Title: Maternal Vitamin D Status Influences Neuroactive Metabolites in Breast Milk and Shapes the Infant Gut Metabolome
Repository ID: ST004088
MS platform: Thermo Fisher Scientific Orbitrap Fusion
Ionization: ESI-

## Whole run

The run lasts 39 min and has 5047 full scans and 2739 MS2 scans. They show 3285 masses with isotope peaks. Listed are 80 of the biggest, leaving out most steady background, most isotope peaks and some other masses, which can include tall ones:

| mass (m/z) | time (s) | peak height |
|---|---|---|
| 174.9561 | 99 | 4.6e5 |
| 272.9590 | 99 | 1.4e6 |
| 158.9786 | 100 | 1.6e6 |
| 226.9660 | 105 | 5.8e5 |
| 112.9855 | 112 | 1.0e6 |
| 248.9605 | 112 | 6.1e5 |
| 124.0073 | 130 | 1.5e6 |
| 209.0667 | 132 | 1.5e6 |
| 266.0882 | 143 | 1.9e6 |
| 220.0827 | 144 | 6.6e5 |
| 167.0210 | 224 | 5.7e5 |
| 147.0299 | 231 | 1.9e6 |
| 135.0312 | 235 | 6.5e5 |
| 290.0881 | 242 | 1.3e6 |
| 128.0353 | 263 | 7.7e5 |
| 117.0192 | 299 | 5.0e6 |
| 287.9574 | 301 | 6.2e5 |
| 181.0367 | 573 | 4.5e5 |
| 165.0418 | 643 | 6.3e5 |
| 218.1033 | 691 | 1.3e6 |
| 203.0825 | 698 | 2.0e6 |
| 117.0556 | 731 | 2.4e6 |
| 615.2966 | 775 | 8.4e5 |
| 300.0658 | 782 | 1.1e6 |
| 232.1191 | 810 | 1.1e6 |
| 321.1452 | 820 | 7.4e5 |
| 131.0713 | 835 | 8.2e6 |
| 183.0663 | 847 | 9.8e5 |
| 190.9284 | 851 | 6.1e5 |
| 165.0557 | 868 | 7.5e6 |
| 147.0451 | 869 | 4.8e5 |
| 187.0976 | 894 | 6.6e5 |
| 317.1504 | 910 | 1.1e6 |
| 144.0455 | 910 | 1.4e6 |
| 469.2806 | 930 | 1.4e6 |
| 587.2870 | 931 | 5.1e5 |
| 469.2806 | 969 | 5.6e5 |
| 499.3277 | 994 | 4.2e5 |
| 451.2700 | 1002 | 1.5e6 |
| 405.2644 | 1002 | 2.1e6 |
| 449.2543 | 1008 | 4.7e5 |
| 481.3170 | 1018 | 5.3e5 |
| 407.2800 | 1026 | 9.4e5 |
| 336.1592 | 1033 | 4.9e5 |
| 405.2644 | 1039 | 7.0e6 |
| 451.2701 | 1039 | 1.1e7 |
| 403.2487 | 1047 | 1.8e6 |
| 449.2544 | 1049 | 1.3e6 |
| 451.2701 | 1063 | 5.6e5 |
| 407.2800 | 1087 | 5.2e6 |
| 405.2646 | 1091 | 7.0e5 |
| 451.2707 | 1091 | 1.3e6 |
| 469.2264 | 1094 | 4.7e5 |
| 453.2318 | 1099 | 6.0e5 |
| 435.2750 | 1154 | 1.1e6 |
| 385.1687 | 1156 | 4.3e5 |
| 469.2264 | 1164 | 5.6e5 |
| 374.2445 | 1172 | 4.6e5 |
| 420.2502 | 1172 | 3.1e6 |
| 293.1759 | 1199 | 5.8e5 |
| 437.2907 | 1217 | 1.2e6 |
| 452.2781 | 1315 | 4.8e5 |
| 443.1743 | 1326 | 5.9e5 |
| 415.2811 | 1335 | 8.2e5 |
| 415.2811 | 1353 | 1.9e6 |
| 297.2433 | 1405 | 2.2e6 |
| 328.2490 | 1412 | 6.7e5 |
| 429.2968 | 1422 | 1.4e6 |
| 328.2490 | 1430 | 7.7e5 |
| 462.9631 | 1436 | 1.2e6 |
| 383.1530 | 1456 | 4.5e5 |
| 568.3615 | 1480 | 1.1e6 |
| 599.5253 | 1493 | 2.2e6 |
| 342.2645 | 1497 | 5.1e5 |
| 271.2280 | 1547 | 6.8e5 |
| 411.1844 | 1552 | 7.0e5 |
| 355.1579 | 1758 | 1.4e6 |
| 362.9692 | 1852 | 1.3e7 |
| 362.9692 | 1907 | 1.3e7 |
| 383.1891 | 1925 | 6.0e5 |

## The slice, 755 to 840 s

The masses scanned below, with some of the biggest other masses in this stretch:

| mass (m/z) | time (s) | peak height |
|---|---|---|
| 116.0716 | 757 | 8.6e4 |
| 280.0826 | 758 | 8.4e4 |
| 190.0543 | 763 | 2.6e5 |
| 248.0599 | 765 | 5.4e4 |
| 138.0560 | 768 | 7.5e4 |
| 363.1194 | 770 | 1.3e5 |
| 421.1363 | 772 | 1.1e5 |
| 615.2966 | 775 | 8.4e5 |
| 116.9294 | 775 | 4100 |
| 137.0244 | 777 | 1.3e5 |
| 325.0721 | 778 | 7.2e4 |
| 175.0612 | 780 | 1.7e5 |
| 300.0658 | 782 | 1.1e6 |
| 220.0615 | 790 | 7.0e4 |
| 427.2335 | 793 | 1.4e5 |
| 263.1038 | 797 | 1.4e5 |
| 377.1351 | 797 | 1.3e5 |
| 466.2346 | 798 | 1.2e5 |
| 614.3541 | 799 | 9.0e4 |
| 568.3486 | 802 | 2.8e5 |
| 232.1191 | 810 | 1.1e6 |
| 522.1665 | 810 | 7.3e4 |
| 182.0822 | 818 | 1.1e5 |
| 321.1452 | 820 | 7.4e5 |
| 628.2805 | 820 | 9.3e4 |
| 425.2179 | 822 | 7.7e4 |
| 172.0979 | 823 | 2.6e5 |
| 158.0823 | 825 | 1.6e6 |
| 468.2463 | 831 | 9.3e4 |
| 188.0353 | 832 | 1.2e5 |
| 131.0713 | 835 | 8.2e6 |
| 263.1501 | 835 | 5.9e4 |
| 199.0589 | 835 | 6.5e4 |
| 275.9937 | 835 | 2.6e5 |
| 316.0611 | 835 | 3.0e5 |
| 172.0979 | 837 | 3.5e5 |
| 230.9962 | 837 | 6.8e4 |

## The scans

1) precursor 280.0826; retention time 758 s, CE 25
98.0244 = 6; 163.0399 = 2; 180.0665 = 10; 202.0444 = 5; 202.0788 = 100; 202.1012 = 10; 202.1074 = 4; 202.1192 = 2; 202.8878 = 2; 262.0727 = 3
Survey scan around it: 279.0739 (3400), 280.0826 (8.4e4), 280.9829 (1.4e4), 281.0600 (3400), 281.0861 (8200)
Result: Composition C13H14NO6-; not identified further. Much of the strong signal is not assigned to this ion.

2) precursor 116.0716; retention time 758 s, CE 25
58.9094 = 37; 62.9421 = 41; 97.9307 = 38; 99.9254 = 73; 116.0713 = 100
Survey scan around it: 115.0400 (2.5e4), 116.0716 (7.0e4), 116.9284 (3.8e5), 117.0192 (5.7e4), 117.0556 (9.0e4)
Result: Composition C5H10NO2-; not identified further.

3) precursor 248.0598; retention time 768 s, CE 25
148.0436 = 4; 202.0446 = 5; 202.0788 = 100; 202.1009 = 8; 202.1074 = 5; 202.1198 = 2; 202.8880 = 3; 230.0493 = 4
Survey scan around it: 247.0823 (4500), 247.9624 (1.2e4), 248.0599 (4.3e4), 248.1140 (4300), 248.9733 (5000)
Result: Tentative composition C9H14NO5S-. Much of the strong signal is not assigned to this ion.

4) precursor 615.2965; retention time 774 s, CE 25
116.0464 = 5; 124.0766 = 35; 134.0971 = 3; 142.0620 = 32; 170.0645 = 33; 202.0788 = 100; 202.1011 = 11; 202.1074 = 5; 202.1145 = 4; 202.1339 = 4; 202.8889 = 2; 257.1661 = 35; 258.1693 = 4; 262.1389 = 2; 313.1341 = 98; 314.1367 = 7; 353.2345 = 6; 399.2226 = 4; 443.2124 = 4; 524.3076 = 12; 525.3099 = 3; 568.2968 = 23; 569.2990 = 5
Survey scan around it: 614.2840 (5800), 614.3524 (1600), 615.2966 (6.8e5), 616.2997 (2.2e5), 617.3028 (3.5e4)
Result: No confident match or formula.

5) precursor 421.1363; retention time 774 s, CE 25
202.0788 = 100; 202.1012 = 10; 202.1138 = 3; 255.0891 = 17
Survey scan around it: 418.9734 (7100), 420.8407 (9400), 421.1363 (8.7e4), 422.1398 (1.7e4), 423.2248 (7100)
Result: Composition C18H21N4O8-; not identified further. Class: Pteridines and derivatives.

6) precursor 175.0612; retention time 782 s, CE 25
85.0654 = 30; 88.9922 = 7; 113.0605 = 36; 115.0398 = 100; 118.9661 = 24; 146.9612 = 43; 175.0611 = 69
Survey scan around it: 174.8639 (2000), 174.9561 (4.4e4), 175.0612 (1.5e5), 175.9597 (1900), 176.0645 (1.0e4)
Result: Composition C7H11O5-; not identified further.
Annotated peaks:
  85.0654 C5H9O-
  113.0605 C6H9O2-
  115.0398 C5H7O3-
  175.0611 C7H11O5- (precursor)

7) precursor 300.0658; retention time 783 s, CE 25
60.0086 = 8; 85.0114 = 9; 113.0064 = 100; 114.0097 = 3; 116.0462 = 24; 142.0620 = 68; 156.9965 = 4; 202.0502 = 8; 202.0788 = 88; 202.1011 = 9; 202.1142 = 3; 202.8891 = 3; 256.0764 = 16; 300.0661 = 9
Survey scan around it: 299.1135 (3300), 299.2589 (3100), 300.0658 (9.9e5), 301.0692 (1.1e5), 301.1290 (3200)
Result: Tentative composition C11H14N3O5S-.
Annotated peaks:
  60.0086 CH2NO2-
  85.0114 C4H5S-
  113.0064 C5H5OS-
  116.0462 C3H6N3O2-
  142.0620 C5H8N3O2-
  256.0764 C10H14N3O3S-
  300.0661 C11H14N3O5S- (precursor)

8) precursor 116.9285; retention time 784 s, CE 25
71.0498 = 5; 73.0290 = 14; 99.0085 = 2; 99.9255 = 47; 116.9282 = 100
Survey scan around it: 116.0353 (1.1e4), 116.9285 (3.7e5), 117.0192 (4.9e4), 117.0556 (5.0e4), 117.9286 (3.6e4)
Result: Unknown.

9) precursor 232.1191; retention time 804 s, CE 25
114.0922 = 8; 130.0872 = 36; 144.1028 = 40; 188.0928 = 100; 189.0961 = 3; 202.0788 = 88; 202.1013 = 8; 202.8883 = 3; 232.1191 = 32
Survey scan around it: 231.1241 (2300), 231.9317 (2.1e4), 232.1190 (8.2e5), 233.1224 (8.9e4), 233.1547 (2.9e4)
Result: Likely formula C10H19NO5 ([M-H]-, ion C10H18NO5-). Class: Carboxylic acids and derivatives.
Annotated peaks:
  114.0922 C6H12NO-
  130.0872 C6H12NO2-
  144.1028 C7H14NO2-
  188.0928 C8H14NO4-
  232.1191 C10H18NO5- (precursor)

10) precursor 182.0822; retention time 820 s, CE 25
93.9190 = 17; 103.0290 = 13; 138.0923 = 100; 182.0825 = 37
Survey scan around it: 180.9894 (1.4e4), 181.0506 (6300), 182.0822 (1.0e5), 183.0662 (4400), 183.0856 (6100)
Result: Likely formula C9H13NO3 ([M-H]-, ion C9H12NO3-).
Annotated peaks:
  138.0923 C8H12NO-
  182.0825 C9H12NO3- (precursor)

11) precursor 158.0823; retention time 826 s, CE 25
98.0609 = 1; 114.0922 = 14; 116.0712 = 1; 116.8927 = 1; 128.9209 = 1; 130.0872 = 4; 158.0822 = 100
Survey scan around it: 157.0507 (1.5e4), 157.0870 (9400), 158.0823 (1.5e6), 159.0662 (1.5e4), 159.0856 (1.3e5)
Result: Likely formula C7H13NO3 ([M-H]-, ion C7H12NO3-).
Possible structures for C7H13NO3 [M-H]- (probability):
  2-formamido-4-methylpentanoic acid, CC(C)CC(NC=O)C(=O)O (10%)
  2-formamido-3-methylpentanoic acid, CCC(C)C(NC=O)C(=O)O (10%)
  3-amino-5-methyl-2-oxohexanoic acid, CC(C)CC(N)C(=O)C(=O)O (9%)
  2-[formyl(methyl)amino]pentanoic acid, CCCC(C(=O)O)N(C)C=O (5%)
  not listed (66%)
Annotated peaks:
  98.0609 C5H8NO-
  114.0922 C6H12NO-
  116.0712 C5H10NO2-
  130.0872 C6H12NO2-
  158.0822 C7H12NO3- (precursor)

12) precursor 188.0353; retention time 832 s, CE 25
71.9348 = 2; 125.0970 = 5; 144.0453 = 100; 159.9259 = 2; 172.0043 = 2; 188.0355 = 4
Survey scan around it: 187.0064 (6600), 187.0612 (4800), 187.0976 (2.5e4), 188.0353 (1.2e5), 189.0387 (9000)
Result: Likely formula C10H7NO3 ([M-H]-, ion C10H6NO3-).
Annotated peaks:
  144.0453 C9H6NO-
  188.0355 C10H6NO3- (precursor)

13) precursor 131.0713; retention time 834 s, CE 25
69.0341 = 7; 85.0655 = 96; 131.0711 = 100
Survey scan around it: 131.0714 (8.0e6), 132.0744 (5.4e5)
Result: Composition C6H11O3-; not identified further.
Annotated peaks:
  69.0341 C4H5O-
  85.0655 C5H9O-
  131.0711 C6H11O3- (precursor)

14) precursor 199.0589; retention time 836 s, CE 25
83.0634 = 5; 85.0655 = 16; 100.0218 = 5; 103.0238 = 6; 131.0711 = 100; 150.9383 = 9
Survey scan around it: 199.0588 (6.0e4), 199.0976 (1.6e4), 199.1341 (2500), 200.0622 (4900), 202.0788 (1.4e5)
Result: Tentative composition C7H12NaO5-. Another ion of the same compound would help confirm this.
Annotated peaks:
  85.0655 C5H9O-
  131.0711 C6H11O3-

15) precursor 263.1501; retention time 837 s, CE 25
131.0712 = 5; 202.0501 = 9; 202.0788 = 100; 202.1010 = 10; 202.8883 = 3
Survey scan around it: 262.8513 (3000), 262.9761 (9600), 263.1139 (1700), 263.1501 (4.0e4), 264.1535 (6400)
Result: Tentative composition C12H23O6-. Much of the strong signal is not assigned to this ion.

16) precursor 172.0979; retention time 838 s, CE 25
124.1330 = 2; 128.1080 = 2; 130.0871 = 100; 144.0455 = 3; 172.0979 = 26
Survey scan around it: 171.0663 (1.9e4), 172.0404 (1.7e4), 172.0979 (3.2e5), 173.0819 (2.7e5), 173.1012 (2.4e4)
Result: Likely formula C8H15NO3 ([M-H]-, ion C8H14NO3-). Class: Carboxylic acids and derivatives.
Possible structures for C8H15NO3 [M-H]- (probability):
  N-acetyl-l-leucine, CC(=O)NC(CC(C)C)C(=O)O (31%)
  N-Acetyl-allo-isoleucine, CCC(C)C(NC(C)=O)C(=O)O (7%)
  N-acetyl-d-norleucine, CCCCC(NC(C)=O)C(=O)O (4%)
  not listed (58%)
Annotated peaks:
  130.0871 C6H12NO2-
  172.0979 C8H14NO3- (precursor)

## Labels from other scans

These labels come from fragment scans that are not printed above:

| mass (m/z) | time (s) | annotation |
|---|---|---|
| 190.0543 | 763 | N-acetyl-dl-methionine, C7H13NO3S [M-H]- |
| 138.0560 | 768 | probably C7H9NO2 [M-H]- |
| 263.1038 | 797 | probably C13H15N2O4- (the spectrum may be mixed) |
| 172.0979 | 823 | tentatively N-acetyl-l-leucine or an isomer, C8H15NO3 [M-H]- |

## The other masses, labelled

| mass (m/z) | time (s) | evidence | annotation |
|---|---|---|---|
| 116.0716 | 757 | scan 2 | probably C5H10NO2- |
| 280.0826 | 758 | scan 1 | probably C13H14NO6- (the spectrum may be mixed) |
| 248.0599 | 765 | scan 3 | tentatively C9H14NO5S- (the spectrum may be mixed) |
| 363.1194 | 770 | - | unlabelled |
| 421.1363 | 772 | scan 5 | C18H21N4O8- |
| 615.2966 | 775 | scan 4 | unlabelled |
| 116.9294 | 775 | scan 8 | unlabelled |
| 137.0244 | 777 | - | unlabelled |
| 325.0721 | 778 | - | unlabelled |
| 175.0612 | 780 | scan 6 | C7H11O5- |
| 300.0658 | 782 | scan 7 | tentatively C11H14N3O5S- |
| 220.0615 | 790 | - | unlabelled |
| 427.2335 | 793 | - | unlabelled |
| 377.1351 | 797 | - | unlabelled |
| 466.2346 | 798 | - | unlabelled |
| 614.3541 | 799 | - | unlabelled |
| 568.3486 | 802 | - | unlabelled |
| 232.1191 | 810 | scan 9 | probably C10H19NO5 [M-H]- |
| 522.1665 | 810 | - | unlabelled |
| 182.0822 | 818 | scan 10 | probably C9H13NO3 [M-H]- |
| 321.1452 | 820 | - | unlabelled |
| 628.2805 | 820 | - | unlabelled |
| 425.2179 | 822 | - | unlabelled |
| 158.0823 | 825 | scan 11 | probably C7H13NO3 [M-H]- |
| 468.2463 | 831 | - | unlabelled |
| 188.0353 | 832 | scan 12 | probably C10H7NO3 [M-H]- |
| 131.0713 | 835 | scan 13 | C6H11O3- |
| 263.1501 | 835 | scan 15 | tentatively C12H23O6- (the spectrum may be mixed) |
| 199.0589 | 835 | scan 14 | tentatively C7H12NaO5- |
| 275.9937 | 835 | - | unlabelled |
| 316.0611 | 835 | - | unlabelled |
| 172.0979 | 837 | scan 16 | probably C8H15NO3 [M-H]- |
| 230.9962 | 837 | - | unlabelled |